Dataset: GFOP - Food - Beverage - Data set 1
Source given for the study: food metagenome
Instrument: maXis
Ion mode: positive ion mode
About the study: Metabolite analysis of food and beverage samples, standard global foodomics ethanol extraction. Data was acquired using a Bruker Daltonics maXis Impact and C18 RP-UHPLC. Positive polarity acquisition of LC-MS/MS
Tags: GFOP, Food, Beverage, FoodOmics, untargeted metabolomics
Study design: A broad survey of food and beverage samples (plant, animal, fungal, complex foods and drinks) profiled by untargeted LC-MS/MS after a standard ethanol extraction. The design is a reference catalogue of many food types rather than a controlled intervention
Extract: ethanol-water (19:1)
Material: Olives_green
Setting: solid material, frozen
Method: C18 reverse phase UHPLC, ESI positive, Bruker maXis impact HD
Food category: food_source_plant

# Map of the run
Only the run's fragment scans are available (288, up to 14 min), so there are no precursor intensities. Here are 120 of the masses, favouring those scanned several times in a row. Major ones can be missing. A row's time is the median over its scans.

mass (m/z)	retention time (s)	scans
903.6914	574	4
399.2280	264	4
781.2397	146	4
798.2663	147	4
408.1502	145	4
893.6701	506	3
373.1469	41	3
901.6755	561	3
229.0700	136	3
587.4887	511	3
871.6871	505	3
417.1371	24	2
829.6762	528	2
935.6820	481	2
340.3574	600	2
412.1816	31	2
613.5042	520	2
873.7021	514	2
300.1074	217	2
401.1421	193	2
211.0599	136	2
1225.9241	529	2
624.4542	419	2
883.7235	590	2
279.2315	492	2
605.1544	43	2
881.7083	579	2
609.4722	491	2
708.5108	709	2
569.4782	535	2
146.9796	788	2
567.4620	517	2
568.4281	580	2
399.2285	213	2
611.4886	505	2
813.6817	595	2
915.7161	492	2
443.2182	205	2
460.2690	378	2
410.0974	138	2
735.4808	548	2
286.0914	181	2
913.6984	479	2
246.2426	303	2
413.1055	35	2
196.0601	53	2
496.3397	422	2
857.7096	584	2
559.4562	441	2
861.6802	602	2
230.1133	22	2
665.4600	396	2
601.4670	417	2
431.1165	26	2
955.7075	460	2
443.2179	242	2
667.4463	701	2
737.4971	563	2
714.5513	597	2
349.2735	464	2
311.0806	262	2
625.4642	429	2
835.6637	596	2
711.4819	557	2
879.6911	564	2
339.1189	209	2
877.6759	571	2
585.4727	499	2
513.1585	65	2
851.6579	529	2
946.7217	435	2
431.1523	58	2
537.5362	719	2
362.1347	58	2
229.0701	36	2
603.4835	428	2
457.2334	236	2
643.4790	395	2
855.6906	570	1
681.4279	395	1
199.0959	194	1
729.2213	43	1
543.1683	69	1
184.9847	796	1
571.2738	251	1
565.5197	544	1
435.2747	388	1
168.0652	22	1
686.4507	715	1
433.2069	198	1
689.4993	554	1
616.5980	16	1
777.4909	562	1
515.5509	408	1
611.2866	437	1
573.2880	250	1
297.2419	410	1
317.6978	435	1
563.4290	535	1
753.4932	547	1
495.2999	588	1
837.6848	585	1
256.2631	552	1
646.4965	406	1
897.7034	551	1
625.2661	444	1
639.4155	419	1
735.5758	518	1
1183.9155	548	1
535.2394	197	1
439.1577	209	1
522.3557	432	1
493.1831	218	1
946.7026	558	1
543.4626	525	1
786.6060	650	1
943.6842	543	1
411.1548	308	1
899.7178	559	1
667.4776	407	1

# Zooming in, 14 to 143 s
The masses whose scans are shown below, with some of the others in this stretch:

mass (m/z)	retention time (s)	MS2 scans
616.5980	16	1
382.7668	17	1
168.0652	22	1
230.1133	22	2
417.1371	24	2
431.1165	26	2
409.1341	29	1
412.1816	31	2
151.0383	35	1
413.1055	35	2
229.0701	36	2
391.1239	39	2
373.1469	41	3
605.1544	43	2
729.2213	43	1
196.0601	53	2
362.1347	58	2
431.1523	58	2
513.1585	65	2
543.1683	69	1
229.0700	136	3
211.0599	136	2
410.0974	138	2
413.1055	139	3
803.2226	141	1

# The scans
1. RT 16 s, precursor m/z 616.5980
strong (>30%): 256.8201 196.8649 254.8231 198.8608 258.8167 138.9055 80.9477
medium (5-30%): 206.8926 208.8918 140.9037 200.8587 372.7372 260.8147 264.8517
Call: Reads as inorganic or metal-containing ion.

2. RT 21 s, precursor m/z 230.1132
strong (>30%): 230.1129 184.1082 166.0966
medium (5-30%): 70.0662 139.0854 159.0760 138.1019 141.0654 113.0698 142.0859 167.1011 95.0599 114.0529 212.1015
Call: Ion C9H16N3O4+, likely [M+H]+ of C9H15N3O4; structure open. Class: Carboxylic acids and derivatives.
Annotated peaks: 95.0599: C5H7N2+; 113.0698: C5H9N2O+; 138.1019: C7H12N3+ (loss of C2H4O4); 139.0854: C7H11N2O+ (loss of C2H5NO3); 141.0654: C6H9N2O2+ (loss of C3H7NO2); 142.0859: C7H12NO2+ (loss of C2H4N2O2); 159.0760: C6H11N2O3+ (loss of C3H5NO); 166.0966: C8H12N3O+ (loss of CH2O2 + H2O); 184.1082: C8H14N3O2+ (loss of CH2O2); 212.1015: C9H14N3O3+ (loss of H2O); 230.1129: C9H16N3O4+ precursor

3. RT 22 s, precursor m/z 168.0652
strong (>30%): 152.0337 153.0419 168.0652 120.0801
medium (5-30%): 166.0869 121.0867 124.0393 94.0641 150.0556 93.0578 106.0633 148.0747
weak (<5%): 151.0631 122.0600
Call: Ion C8H10NO3+, likely [M+H]+ of C8H9NO3; structure open.
Annotated peaks: 94.0641: C6H8N+ (loss of C2H2O3); 122.0600: C7H8NO+ (loss of CH2O2); 124.0393: C6H6NO2+ (loss of C2H4O); 150.0556: C8H8NO2+ (loss of H2O); 152.0337: C7H6NO3+ (loss of CH4); 153.0419: C7H7NO3+•; 168.0652: C8H10NO3+ precursor

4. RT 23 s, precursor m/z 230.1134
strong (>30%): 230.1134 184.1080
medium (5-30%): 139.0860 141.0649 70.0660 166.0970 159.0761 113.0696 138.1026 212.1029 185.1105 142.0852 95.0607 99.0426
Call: Ion C9H16N3O4+, likely [M+H]+ of C9H15N3O4; structure open.
Annotated peaks: 70.0660: C4H8N+; 95.0607: C5H7N2+; 113.0696: C5H9N2O+; 138.1026: C7H12N3+ (loss of C2H4O4); 139.0860: C7H11N2O+ (loss of C2H5NO3); 141.0649: C6H9N2O2+ (loss of C3H7NO2); 142.0852: C7H12NO2+ (loss of C2H4N2O2); 159.0761: C6H11N2O3+ (loss of C3H5NO); 166.0970: C8H12N3O+ (loss of CH2O2 + H2O); 184.1080: C8H14N3O2+ (loss of CH2O2); 212.1029: C9H14N3O3+ (loss of H2O); 230.1134: C9H16N3O4+ precursor

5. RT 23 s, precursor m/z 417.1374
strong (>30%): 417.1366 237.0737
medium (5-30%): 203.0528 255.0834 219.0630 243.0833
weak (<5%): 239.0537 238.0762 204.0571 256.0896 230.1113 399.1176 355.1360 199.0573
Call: Ion C16H26NaO11+, likely [M+Na]+ of C16H26O11; structure open.
Annotated peaks: 203.0528: C6H12NaO6+; 219.0630: C10H12NaO4+; 237.0737: C10H14NaO5+; 243.0833: C9H16NaO6+; 255.0834: C10H16NaO6+; 417.1366: C16H26NaO11+ precursor

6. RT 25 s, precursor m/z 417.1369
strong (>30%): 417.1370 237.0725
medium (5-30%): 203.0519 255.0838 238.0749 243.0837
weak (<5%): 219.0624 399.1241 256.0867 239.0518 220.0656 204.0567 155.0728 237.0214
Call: Level 3: related to the [M+Na]+ ion of Harpagide, CC1(O)CC(O)C2(O)C=COC(OC3OC(CO)C(O)C(O)C3O)C12, with +CH2O (+30.0106 Da). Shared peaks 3, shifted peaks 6. Ion C16H26NaO11+, neutral C16H26O11. Treat the relationship as a lead only.
Annotated peaks: 203.0519: C6H12NaO6+; 219.0624: C10H12NaO4+; 237.0725: C10H14NaO5+; 255.0838: C10H16NaO6+; 399.1241: C16H24NaO10+ (loss of H2O); 417.1370: C16H26NaO11+ precursor

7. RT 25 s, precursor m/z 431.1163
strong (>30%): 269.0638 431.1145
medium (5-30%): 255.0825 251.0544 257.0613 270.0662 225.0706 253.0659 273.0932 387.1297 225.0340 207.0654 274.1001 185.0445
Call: Ion C16H24NaO12+, likely [M+Na]+ of C16H24O12; structure open.
Annotated peaks: 185.0445: C8H9O5+; 207.0654: C11H11O4+; 255.0825: C10H16NaO6+; 257.0613: C9H14NaO7+; 273.0932: C10H18NaO7+; 431.1145: C16H24NaO12+ precursor

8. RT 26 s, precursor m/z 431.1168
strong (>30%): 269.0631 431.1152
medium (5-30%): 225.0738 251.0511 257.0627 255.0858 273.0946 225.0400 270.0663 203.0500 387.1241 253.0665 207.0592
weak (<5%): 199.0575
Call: Ion C16H24NaO12+, likely [M+Na]+ of C16H24O12; structure open.
Annotated peaks: 199.0575: C7H12NaO5+; 225.0400: C10H9O6+; 251.0511: C10H12NaO6+; 253.0665: C10H14NaO6+; 255.0858: C12H15O6+; 257.0627: C9H14NaO7+; 269.0631: C10H14NaO7+; 387.1241: C15H24NaO10+ (loss of CO2); 431.1152: C16H24NaO12+ precursor

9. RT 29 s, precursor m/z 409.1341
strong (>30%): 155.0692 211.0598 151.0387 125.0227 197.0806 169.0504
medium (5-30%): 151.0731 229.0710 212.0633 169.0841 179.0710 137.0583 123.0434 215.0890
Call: Elutes with scan 7, and the two masses fit one molecule, C16H24O12, as [M+Na]+ there and [M+H]+ here. The ion is then C16H25O12+.
Annotated peaks: 123.0434: C7H7O2+; 125.0227: C6H5O3+; 151.0387: C8H7O3+; 155.0692: C8H11O3+; 197.0806: C10H13O4+; 211.0598: C10H11O5+; 229.0710: C10H13O6+

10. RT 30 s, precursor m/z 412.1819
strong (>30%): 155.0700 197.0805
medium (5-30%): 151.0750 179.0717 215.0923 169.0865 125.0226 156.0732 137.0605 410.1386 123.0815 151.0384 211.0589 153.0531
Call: Ion C16H30NO11+, likely [M+NH4]+ of C16H26O11; structure open.
Annotated peaks: 125.0226: C6H5O3+; 151.0384: C8H7O3+; 151.0750: C9H11O2+; 155.0700: C8H11O3+; 169.0865: C9H13O3+; 179.0717: C13H9N+•; 197.0805: C10H13O4+; 211.0589: C10H11O5+; 215.0923: C13H13NO2+•

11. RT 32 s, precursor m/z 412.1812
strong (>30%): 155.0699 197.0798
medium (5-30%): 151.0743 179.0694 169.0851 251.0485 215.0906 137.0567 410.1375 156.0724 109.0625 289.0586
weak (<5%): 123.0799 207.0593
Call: Ion C16H30NO11+, likely [M+NH4]+ of C16H26O11; structure open.
Annotated peaks: 123.0799: C8H11O+; 151.0743: C9H11O2+; 155.0699: C8H11O3+; 169.0851: C9H13O3+; 179.0694: C10H11O3+; 197.0798: C10H13O4+; 215.0906: C10H15O5+

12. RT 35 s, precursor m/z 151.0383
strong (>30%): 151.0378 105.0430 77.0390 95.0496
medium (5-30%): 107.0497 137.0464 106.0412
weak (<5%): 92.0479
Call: Ion formula C8H7O3+; adduct and structure open. May be an in-source fragment.

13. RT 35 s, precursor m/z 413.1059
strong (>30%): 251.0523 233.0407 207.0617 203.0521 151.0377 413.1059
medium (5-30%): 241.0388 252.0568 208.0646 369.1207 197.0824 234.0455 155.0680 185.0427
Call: Ion formula C16H22NaO11+; adduct and structure open. Another ion of the same compound would help confirm this.
Annotated peaks: 151.0377: C8H7O3+; 155.0680: C6H12NaO3+; 185.0427: C6H10NaO5+; 203.0521: C6H12NaO6+; 207.0617: C9H12NaO4+; 233.0407: C10H10NaO5+; 251.0523: C10H12NaO6+; 413.1059: C16H22NaO11+ precursor

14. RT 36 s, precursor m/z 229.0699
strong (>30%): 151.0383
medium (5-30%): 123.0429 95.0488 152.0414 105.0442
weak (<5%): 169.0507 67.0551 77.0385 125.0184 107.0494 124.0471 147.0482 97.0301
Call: Ion C10H13O6+, likely [M+H]+ of C10H12O6; structure open.
Annotated peaks: 95.0488: C6H7O+; 123.0429: C7H7O2+; 151.0383: C8H7O3+ (loss of C2H6O3)

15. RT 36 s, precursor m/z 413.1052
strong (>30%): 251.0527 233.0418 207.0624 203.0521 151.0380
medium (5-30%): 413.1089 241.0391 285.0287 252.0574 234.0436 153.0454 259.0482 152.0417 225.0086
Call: Ion C16H22NaO11+, likely [M+Na]+ of C16H22O11; structure open. Another ion of the same compound would help confirm this.
Annotated peaks: 151.0380: C8H7O3+; 203.0521: C6H12NaO6+; 207.0624: C9H12NaO4+; 233.0418: C10H10NaO5+; 251.0527: C10H12NaO6+; 413.1089: C16H22NaO11+ precursor

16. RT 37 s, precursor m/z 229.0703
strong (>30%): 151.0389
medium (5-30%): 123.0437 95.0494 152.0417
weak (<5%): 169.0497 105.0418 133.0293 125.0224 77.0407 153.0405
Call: Ion C10H13O6+, likely [M+H]+ of C10H12O6; structure open.
Annotated peaks: 95.0494: C6H7O+; 123.0437: C7H7O2+; 151.0389: C8H7O3+ (loss of C2H6O3)

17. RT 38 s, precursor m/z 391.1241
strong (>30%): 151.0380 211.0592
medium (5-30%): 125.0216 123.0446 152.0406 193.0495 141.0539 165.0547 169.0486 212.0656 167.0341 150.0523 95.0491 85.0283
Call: Elutes with scan 15, and together they fit one molecule, C16H22O11, as [M+Na]+ there and [M+H]+ here. So this ion is probably C16H23O11+.
Annotated peaks: 85.0283: C4H5O2+; 95.0491: C6H7O+; 123.0446: C7H7O2+; 141.0539: C7H9O3+; 151.0380: C8H7O3+; 165.0547: C9H9O3+; 167.0341: C8H7O4+; 169.0486: C8H9O4+; 193.0495: C10H9O4+; 211.0592: C10H11O5+

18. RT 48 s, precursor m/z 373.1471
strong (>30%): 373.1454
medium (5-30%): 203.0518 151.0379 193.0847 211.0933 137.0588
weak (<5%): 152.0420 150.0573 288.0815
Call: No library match. No formula scored well. Precursor loses C6H10O5 to 211.0933, C6H12O6 to 193.0847.

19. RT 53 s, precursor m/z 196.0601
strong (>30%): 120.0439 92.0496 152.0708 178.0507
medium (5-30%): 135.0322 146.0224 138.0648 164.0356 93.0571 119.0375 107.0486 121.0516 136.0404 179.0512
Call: Ion C9H10NO4+, likely [M+H]+ of C9H9NO4; structure open.
Annotated peaks: 92.0496: C6H6N+; 107.0486: C7H7O+ (loss of C2H3NO3); 120.0439: C7H6NO+ (loss of C2H4O3); 135.0322: C7H5NO2+•; 152.0708: C8H10NO2+ (loss of CO2)

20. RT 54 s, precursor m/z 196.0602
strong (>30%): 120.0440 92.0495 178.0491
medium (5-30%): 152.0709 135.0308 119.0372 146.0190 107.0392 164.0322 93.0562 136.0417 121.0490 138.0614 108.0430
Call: Ion C9H10NO4+, likely [M+H]+ of C9H9NO4; structure open.
Annotated peaks: 92.0495: C6H6N+; 93.0562: C6H7N+•; 119.0372: C7H5NO+•; 120.0440: C7H6NO+ (loss of C2H4O3); 135.0308: C7H5NO2+•; 152.0709: C8H10NO2+ (loss of CO2); 178.0491: C9H8NO3+ (loss of H2O)

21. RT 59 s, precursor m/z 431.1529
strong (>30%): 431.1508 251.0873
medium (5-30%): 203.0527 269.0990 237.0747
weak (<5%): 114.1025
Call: Ion C17H28NaO11+, likely [M+Na]+ of C17H28O11; structure open.
Annotated peaks: 203.0527: C6H12NaO6+; 237.0747: C12H13O5+; 251.0873: C11H16NaO5+; 269.0990: C11H18NaO6+; 431.1508: C17H28NaO11+ precursor

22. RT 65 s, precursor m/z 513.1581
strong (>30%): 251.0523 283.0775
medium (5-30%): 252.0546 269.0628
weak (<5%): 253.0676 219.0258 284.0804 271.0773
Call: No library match. Candidate ion formulas, none certain: C21H30NaO13+, score 0.41.

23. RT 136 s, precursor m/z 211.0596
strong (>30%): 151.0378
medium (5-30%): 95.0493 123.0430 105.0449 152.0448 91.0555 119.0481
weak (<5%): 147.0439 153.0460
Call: Tentative composition C10H11O5+.
Annotated peaks: 95.0493: C6H7O+; 119.0481: C8H7O+ (loss of C2H4O4); 123.0430: C7H7O2+ (loss of C3H4O3); 151.0378: C8H7O3+ (loss of C2H4O2)

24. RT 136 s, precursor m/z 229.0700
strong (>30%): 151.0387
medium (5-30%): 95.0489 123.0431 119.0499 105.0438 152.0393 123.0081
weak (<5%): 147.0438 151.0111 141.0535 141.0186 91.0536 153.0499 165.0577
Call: Ion C10H13O6+, likely [M+H]+ of C10H12O6; structure open.
Annotated peaks: 95.0489: C6H7O+; 119.0499: C8H7O+; 123.0431: C7H7O2+; 147.0438: C9H7O2+; 151.0387: C8H7O3+ (loss of C2H6O3)

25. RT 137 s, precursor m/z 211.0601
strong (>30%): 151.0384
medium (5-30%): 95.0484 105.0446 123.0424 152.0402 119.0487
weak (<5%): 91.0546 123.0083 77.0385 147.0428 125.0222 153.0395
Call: Tentative composition C10H11O5+.
Annotated peaks: 91.0546: C7H7+; 95.0484: C6H7O+; 119.0487: C8H7O+ (loss of C2H4O4); 151.0384: C8H7O3+ (loss of C2H4O2)

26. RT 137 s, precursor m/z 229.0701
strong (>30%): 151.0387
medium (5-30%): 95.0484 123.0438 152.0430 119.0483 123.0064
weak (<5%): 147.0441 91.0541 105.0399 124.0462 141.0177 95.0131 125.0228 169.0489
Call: Ion C10H13O6+, likely [M+H]+ of C10H12O6; structure open.
Annotated peaks: 91.0541: C7H7+; 95.0484: C6H7O+; 119.0483: C8H7O+; 123.0438: C7H7O2+; 147.0441: C9H7O2+; 151.0387: C8H7O3+ (loss of C2H6O3)

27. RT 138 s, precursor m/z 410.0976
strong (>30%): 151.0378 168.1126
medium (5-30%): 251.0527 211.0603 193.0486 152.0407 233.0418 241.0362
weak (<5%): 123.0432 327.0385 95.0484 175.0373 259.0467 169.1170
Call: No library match. Candidate ion formulas, none certain: C20H16N3O7+, score 0.17.

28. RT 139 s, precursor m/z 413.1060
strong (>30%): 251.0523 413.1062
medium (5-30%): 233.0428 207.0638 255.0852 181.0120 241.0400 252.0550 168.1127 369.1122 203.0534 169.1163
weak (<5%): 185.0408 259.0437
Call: [M+Na]+, C16H22O11, C=CC1C(OC2OC(CO)C(O)C(O)C2O)OC=C(C(=O)O)C1CC(=O)O, Secologanoside 7-methyl ester [level 2] Isomers are not excluded.
Annotated peaks: 181.0120: C8H5O5+; 185.0408: C6H10NaO5+; 207.0638: C11H11O4+; 233.0428: C10H10NaO5+; 251.0523: C10H12NaO6+; 255.0852: C12H15O6+; 413.1062: C16H22NaO11+ precursor

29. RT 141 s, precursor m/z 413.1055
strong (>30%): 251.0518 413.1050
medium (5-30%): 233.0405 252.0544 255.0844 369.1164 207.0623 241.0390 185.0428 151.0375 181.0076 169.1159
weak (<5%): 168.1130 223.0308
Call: C16H22O11, [M+Na]+: Secologanoside 7-methyl ester or an isomer (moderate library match). C=CC1C(OC2OC(CO)C(O)C(O)C2O)OC=C(C(=O)O)C1CC(=O)O.
Annotated peaks: 185.0428: C6H10NaO5+; 207.0623: C9H12NaO4+; 233.0405: C10H10NaO5+; 251.0518: C10H12NaO6+; 369.1164: C15H22NaO9+ (loss of CO2); 413.1050: C16H22NaO11+ precursor

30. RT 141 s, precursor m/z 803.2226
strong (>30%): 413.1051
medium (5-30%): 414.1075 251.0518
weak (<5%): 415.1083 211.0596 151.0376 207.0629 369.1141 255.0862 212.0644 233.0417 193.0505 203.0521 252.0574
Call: Elutes with scan 28, and the two masses fit one molecule, C16H22O11, as [M+Na]+ there and [2M+Na]+ here. That would make the ion C32H44NaO22+.
Annotated peaks: 251.0518: C10H12NaO6+

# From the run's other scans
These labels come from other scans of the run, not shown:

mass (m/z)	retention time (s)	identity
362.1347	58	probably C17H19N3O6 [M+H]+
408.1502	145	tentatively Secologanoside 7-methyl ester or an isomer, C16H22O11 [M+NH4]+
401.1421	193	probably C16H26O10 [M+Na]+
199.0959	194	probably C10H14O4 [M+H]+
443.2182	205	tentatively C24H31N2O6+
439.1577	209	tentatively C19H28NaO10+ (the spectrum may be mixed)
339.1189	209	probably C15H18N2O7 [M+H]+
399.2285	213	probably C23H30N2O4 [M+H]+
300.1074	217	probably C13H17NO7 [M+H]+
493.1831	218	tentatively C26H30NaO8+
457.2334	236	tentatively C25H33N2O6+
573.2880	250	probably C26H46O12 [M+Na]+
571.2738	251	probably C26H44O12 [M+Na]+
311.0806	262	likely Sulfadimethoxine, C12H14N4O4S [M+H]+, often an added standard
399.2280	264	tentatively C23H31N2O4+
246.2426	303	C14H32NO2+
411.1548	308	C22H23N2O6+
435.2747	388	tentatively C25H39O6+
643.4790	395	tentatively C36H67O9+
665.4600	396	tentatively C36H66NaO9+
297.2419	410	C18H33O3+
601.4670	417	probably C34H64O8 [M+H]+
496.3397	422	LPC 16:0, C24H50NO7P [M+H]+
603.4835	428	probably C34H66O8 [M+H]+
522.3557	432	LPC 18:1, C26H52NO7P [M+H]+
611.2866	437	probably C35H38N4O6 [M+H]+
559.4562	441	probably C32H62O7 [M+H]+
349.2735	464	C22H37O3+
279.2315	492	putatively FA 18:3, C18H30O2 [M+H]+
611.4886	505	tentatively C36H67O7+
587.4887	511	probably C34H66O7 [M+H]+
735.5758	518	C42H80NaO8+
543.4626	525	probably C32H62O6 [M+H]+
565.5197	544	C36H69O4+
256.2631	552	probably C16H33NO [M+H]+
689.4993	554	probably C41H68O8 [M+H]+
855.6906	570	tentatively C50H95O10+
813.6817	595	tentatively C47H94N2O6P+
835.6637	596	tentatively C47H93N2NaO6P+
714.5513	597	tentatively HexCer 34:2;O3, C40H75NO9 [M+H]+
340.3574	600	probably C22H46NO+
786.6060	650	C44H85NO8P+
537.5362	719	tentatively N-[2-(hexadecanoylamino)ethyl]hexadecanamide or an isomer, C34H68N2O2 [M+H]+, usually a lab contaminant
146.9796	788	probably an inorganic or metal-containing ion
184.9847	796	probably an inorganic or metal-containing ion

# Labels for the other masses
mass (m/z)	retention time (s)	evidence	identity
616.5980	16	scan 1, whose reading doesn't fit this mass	unknown
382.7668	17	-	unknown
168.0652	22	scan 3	probably C8H9NO3 [M+H]+
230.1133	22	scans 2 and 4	probably C9H15N3O4 [M+H]+
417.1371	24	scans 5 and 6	probably C16H26O11 [M+Na]+
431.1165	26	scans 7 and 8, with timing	probably [M+Na]+ of the molecule that gives 409.1341 (C16H24O12)
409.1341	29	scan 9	probably C16H24O12 [M+H]+
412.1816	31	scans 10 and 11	probably C16H26O11 [M+NH4]+
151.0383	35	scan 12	probably C8H7O3+
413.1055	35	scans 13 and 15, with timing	probably [M+Na]+ of the molecule that gives 391.1239 (C16H22O11)
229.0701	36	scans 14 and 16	probably C10H12O6 [M+H]+
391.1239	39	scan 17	probably C16H22O11 [M+H]+
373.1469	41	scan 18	unknown
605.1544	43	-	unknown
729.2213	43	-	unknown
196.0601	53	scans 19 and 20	probably C9H9NO4 [M+H]+
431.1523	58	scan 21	probably C17H28O11 [M+Na]+
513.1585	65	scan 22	unknown
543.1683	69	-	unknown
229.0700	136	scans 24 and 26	probably C10H12O6 [M+H]+
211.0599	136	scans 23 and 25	tentatively C10H11O5+
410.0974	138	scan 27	unknown
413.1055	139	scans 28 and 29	putatively Secologanoside 7-methyl ester or an isomer, C16H22O11 [M+Na]+
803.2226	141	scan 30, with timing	probably [2M+Na]+ of the molecule that gives 413.1055 (putatively Secologanoside 7-methyl ester or an isomer)
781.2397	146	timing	probably [2M+H]+ of the molecule that gives 408.1502 (tentatively Secologanoside 7-methyl ester or an isomer)
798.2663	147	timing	probably [2M+NH4]+ of the molecule that gives 408.1502 (tentatively Secologanoside 7-methyl ester or an isomer)
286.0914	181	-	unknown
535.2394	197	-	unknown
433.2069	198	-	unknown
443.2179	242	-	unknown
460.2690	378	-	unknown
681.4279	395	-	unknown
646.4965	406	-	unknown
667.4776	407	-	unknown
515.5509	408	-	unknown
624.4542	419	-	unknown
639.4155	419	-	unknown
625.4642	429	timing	probably [M+Na]+ of the molecule that gives 603.4835 (C34H66O8)
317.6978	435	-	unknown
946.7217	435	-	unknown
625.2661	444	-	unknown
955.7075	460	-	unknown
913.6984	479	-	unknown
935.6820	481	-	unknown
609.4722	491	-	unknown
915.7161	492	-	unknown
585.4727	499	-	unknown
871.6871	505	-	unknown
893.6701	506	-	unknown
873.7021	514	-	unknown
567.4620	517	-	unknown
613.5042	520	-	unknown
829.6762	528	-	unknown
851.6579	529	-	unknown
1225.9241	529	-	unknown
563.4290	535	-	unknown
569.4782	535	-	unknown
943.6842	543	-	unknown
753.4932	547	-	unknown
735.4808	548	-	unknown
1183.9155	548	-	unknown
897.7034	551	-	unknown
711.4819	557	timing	probably [M+Na]+ of the molecule that gives 689.4993 (C41H68O8)
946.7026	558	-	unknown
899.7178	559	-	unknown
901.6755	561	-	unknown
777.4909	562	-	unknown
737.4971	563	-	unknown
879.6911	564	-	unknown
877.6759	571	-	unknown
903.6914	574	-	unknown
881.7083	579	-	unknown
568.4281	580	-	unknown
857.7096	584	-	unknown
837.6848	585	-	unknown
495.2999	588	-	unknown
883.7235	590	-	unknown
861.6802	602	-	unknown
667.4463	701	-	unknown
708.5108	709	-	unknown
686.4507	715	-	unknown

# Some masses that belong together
- At 29 s, 2 masses probably come from one molecule, C16H24O12: 409.1341 [M+H]+ and 431.1165 [M+Na]+.
- At 39 s, 2 masses probably come from one molecule, C16H22O11: 391.1239 [M+H]+ and 413.1055 [M+Na]+.
- At 139 s, 2 masses probably come from one molecule, putatively Secologanoside 7-methyl ester or an isomer (C16H22O11): 413.1055 [M+Na]+ and 803.2226 [2M+Na]+.
- At 145 s, 3 masses probably come from one molecule, tentatively Secologanoside 7-methyl ester or an isomer (C16H22O11): 408.1502 [M+NH4]+, 781.2397 [2M+H]+ and 798.2663 [2M+NH4]+.
- At 428 s, 2 masses probably come from one molecule, C34H66O8: 603.4835 [M+H]+ and 625.4642 [M+Na]+.
- At 554 s, 2 masses probably come from one molecule, C41H68O8: 689.4993 [M+H]+ and 711.4819 [M+Na]+.